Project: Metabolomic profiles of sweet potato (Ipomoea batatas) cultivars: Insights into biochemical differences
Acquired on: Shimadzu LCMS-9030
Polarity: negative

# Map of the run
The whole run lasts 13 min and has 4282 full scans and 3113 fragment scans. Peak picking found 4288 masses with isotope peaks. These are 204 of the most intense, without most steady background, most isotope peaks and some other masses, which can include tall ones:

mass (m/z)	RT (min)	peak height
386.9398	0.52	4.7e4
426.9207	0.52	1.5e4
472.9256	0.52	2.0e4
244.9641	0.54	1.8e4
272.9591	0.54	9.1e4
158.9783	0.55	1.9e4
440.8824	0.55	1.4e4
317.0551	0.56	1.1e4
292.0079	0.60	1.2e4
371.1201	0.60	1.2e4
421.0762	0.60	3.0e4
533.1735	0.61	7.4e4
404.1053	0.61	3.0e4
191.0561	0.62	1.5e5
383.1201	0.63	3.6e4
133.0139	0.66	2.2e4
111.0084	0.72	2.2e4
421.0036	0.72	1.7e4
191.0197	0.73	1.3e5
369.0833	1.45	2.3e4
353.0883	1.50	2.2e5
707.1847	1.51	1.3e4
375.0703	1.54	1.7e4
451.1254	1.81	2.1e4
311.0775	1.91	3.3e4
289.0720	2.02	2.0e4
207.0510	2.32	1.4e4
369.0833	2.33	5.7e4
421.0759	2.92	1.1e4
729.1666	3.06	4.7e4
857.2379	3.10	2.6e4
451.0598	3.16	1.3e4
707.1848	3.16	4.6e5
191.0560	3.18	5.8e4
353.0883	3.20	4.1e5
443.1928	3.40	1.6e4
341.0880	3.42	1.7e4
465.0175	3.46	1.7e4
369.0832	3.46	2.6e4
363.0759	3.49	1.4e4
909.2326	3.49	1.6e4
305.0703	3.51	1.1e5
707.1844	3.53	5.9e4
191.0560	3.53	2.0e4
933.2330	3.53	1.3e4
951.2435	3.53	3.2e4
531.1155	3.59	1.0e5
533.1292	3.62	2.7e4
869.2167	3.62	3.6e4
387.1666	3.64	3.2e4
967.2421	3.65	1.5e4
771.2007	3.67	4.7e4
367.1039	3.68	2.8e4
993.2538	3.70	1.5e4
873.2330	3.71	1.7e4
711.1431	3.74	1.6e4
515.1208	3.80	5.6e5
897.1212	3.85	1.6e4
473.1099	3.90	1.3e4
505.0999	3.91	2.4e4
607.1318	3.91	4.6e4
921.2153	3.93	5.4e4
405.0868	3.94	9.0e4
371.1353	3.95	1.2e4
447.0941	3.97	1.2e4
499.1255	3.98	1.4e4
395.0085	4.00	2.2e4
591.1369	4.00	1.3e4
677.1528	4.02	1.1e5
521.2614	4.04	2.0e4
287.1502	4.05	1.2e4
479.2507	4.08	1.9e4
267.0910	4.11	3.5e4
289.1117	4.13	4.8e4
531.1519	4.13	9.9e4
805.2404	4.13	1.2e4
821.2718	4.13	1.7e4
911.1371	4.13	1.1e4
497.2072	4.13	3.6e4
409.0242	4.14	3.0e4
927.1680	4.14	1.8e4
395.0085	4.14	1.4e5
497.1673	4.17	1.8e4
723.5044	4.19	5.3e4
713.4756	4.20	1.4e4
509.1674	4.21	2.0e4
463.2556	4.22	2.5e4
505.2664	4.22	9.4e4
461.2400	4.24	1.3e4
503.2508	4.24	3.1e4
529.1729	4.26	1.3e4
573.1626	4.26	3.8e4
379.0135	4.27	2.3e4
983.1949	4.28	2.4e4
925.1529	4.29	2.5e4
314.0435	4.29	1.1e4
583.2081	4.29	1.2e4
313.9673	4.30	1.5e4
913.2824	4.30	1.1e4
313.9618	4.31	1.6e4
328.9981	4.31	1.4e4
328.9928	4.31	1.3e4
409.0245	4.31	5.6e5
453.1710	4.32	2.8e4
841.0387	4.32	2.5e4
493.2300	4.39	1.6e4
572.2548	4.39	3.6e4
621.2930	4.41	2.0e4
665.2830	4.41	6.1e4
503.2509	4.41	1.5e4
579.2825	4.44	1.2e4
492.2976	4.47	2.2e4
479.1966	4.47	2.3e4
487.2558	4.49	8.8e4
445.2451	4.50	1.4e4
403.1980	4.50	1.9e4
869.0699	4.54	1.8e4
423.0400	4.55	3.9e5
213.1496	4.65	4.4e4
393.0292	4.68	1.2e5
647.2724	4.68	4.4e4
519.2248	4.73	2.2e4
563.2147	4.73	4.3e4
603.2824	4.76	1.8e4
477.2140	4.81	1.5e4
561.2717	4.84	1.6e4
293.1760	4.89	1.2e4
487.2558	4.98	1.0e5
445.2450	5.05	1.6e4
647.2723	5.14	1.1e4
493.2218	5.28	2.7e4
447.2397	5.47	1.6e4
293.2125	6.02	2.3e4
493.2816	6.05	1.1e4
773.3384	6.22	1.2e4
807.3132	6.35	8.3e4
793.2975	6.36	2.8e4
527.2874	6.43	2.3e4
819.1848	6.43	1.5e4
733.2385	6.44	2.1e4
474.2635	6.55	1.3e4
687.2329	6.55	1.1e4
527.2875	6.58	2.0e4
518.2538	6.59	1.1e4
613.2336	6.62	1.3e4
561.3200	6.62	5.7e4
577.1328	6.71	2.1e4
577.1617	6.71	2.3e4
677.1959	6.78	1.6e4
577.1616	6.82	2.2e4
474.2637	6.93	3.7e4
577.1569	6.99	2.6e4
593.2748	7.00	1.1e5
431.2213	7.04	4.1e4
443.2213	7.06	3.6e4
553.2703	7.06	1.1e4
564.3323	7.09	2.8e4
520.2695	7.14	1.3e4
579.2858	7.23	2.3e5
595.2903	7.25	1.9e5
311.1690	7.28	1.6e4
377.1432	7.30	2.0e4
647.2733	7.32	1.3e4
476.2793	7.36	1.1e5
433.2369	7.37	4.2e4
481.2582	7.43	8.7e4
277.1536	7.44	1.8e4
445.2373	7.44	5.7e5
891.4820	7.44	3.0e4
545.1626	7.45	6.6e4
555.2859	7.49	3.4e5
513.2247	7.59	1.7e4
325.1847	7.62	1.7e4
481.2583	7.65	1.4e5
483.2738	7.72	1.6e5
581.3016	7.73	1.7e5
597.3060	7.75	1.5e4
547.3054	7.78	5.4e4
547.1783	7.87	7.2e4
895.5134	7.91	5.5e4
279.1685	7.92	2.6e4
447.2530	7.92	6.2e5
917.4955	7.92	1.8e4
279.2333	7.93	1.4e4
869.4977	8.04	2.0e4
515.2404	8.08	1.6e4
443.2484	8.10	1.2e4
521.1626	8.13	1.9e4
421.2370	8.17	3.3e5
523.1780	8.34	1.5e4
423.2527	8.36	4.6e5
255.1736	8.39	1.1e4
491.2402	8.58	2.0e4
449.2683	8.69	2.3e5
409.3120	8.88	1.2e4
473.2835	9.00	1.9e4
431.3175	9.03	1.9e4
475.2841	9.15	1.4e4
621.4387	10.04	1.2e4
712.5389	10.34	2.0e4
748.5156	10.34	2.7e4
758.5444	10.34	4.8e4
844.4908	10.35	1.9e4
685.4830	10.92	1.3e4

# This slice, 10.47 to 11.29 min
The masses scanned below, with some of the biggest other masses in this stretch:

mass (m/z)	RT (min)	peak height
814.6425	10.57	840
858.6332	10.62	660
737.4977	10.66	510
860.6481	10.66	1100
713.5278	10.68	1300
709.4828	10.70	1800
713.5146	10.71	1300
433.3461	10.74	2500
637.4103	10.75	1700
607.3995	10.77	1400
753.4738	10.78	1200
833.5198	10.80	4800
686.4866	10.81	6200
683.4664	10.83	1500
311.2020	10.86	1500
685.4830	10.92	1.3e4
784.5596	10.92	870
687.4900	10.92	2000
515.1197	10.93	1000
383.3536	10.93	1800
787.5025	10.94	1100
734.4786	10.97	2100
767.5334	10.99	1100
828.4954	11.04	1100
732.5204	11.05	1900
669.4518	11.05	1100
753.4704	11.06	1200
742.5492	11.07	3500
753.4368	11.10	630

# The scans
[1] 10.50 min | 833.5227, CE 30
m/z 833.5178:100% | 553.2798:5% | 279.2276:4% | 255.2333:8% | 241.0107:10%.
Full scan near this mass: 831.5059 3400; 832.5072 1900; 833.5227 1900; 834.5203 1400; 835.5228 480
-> Likely the lipid PI 34:2 (C43H79O13P, [M-H]-). (p = 0.81).
Peak formulas, by exact mass:
m/z 833.5178 precursor
m/z 553.2798 C25H46O11P-
m/z 255.2333 C16H31O2-
m/z 241.0107 C6H10O8P-

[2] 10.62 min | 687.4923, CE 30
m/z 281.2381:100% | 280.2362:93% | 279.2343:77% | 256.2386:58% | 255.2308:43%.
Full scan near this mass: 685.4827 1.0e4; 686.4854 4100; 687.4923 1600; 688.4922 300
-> Composition C38H70O8P-; not identified further. The selected precursor is its M+2 isotope peak.

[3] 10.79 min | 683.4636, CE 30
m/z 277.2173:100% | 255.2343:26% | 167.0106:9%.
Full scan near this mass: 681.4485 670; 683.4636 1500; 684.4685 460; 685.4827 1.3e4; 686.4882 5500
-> Ion C38H68O8P-, likely [M-H]- of C38H69O8P; structure open. (p = 0.98).
Peak formulas, by exact mass:
m/z 277.2173 C18H29O2-
m/z 167.0106 C4H8O5P-
Possible structures for C38H69O8P [M-H]- (probability):
CCC=CCC=CCC=CCCCCCCCC(=O)OC(COC(=O)CCCCCCCCCCCCCCC)COP(=O)(O)OC 28%
CCC=CCC=CCC=CCCCCCCCC(=O)OCC(COP(=O)(O)OC)OC(=O)CCCCCCCCCCCCCCC (in silico) 4%
none of these 68%

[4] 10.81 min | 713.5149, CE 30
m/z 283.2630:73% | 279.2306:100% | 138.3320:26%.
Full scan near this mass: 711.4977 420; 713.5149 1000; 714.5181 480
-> Best ion formula, uncertain: C40H74O8P-. A better scan would help confirm this.

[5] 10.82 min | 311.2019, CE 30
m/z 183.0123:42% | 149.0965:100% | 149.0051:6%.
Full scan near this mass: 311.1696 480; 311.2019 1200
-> Ion C21H27O2-, likely [M-H]- of C21H28O2; structure open. (p = 0.79). Likely class: Benzene and substituted derivatives.
Peak formulas, by exact mass:
m/z 149.0965 C10H13O-

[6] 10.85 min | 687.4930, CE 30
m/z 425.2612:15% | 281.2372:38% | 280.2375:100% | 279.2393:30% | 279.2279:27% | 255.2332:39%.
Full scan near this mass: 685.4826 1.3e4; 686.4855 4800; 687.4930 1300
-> Best ion formula, uncertain: C38H70O8P-. The selected precursor is its M+2 isotope peak.

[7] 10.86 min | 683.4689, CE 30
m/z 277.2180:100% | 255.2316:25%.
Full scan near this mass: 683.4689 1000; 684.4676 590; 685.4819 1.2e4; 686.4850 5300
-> Ion C38H68O8P-, likely [M-H]- of C38H69O8P; structure open. (p = 0.98). Likely class: Glycerophospholipids.
Peak formulas, by exact mass:
m/z 277.2180 C18H29O2-
m/z 255.2316 C16H31O2-
Possible structures for C38H69O8P [M-H]- (probability):
CCC=CCC=CCC=CCCCCCCCC(=O)OC(COC(=O)CCCCCCCCCCCCCCC)COP(=O)(O)OC 28%
CCC=CCC=CCC=CCCCCCCCC(=O)OCC(COP(=O)(O)OC)OC(=O)CCCCCCCCCCCCCCC (in silico) 4%
none of these 68%

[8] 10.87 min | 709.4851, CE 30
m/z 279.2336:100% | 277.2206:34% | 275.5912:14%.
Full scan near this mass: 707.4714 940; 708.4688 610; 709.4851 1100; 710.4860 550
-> Ion C40H70O8P-, likely [M-H]- of C40H71O8P; structure open. A better scan would help confirm this. (p = 0.93).
Peak formulas, by exact mass:
m/z 279.2336 C18H31O2-
Possible structures for C40H71O8P [M-H]- (probability):
CCC=CCC=CCC=CCCCCCCCC(=O)OC(COC(=O)CCCCCCCC=CCCCCCCCC)COP(=O)(O)OC 23%
CCC=CCC=CCC=CCCCCCCCCCC(=O)OC(COC(=O)CCCCCCCC=CCCCCCC)COP(=O)(O)OC 6%
CCCCC=CCC=CCCCCCCCC(=O)OCC(COP(=O)(O)OCC)OC(=O)CCCCCCCC=CCC=CCCCCC 6%
CCCC=CCC=CCCCCCCCC(=O)OCC(COP(=O)(O)OCCC)OC(=O)CCCCCCCC=CCC=CCCCCC 4%
none of these 61%

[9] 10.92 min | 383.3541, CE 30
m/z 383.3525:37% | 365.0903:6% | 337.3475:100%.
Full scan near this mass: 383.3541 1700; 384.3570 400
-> Composition C24H47O3-; not identified further. A better scan would help confirm this. (p = 0.98).
Peak formulas, by exact mass:
m/z 383.3525 precursor
m/z 337.3475 C23H45O- (loss of CH2O2)

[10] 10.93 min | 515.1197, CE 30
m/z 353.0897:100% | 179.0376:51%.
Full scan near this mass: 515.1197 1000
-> Composition C25H23O12-; not identified further. A better scan would help confirm this.

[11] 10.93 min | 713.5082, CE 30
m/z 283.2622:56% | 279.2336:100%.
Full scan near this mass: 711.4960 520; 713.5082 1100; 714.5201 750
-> Best ion formula, uncertain: C40H72O8P-. The selected precursor is its M+2 isotope peak. (p = 0.59)

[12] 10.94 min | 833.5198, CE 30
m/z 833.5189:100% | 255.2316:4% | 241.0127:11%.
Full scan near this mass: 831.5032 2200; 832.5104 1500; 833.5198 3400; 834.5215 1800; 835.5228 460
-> Likely the lipid PI 34:2 (C43H79O13P, [M-H]-). A better scan would help confirm this. (p = 0.75).
Peak formulas, by exact mass:
m/z 833.5189 precursor
m/z 255.2316 C16H31O2-
m/z 241.0127 C6H10O8P-

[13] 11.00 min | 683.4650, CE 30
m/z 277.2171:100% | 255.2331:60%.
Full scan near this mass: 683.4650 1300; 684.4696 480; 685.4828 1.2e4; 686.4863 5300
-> Ion C38H68O8P-, likely [M-H]- of C38H69O8P; structure open. (p = 0.98). Likely class: Glycerophospholipids.
Peak formulas, by exact mass:
m/z 277.2171 C18H29O2-
m/z 255.2331 C16H31O2-
Possible structures for C38H69O8P [M-H]- (probability):
CCCCCC=CCC=CCC=CCCCCC(=O)OC(COC(=O)CCCCCCCCCCCCCCC)COP(=O)(O)OC (in silico) 10%
CCC=CCC=CCC=CCCCCCCCC(=O)OCC(COP(=O)(O)OC)OC(=O)CCCCCCCCCCCCCCC (in silico) 7%
none of these 83%

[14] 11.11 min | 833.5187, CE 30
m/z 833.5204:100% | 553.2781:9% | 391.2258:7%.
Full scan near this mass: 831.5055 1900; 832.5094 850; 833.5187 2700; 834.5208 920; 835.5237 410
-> Likely the lipid PI 34:2 (C43H79O13P, [M-H]-). (p = 0.84).
Peak formulas, by exact mass:
m/z 833.5204 precursor
m/z 553.2781 C25H46O11P-

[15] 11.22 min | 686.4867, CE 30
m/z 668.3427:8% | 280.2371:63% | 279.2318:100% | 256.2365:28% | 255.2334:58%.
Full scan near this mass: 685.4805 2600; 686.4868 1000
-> Likely the lipid PA 35:2 (C38H71O8P, [M-H]-). The selected precursor is its M+1 isotope peak. (p = 0.88)

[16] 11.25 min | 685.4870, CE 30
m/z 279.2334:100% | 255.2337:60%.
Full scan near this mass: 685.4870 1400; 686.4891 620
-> Ion C38H70O8P-, likely [M-H]- of C38H71O8P; structure open. (p = 0.98). Likely class: Glycerophospholipids.
Peak formulas, by exact mass:
m/z 279.2334 C18H31O2-
m/z 255.2337 C16H31O2-

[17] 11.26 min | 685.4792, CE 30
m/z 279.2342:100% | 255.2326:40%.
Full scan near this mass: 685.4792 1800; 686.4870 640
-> Composition C38H70O8P-; not identified further. A better scan would help confirm this.

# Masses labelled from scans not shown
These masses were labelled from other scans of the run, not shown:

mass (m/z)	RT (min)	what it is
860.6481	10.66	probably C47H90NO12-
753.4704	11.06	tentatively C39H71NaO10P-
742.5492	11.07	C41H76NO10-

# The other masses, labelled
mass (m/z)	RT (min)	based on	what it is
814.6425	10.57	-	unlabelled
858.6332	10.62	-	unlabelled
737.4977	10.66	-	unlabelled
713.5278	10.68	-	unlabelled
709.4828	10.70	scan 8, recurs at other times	probably C40H71O8P [M-H]- (perhaps background, or a peak's tail)
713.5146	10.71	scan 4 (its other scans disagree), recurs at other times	tentatively C40H74O8P- (perhaps background, or a peak's tail)
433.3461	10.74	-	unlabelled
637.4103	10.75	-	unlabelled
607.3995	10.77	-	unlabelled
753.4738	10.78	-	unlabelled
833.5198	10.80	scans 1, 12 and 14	likely PI 34:2, C43H79O13P [M-H]-
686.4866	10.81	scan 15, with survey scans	probably an isotope peak of 685.4830
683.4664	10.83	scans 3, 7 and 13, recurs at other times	probably C38H69O8P [M-H]- (perhaps background, or a peak's tail)
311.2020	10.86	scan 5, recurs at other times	probably C21H28O2 [M-H]- (perhaps background, or a peak's tail)
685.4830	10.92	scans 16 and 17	probably C38H71O8P [M-H]-
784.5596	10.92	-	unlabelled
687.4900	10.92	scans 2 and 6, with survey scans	probably an isotope peak of 685.4830
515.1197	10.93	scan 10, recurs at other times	probably C25H23O12- (perhaps background, or a peak's tail)
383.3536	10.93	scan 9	probably C24H47O3-
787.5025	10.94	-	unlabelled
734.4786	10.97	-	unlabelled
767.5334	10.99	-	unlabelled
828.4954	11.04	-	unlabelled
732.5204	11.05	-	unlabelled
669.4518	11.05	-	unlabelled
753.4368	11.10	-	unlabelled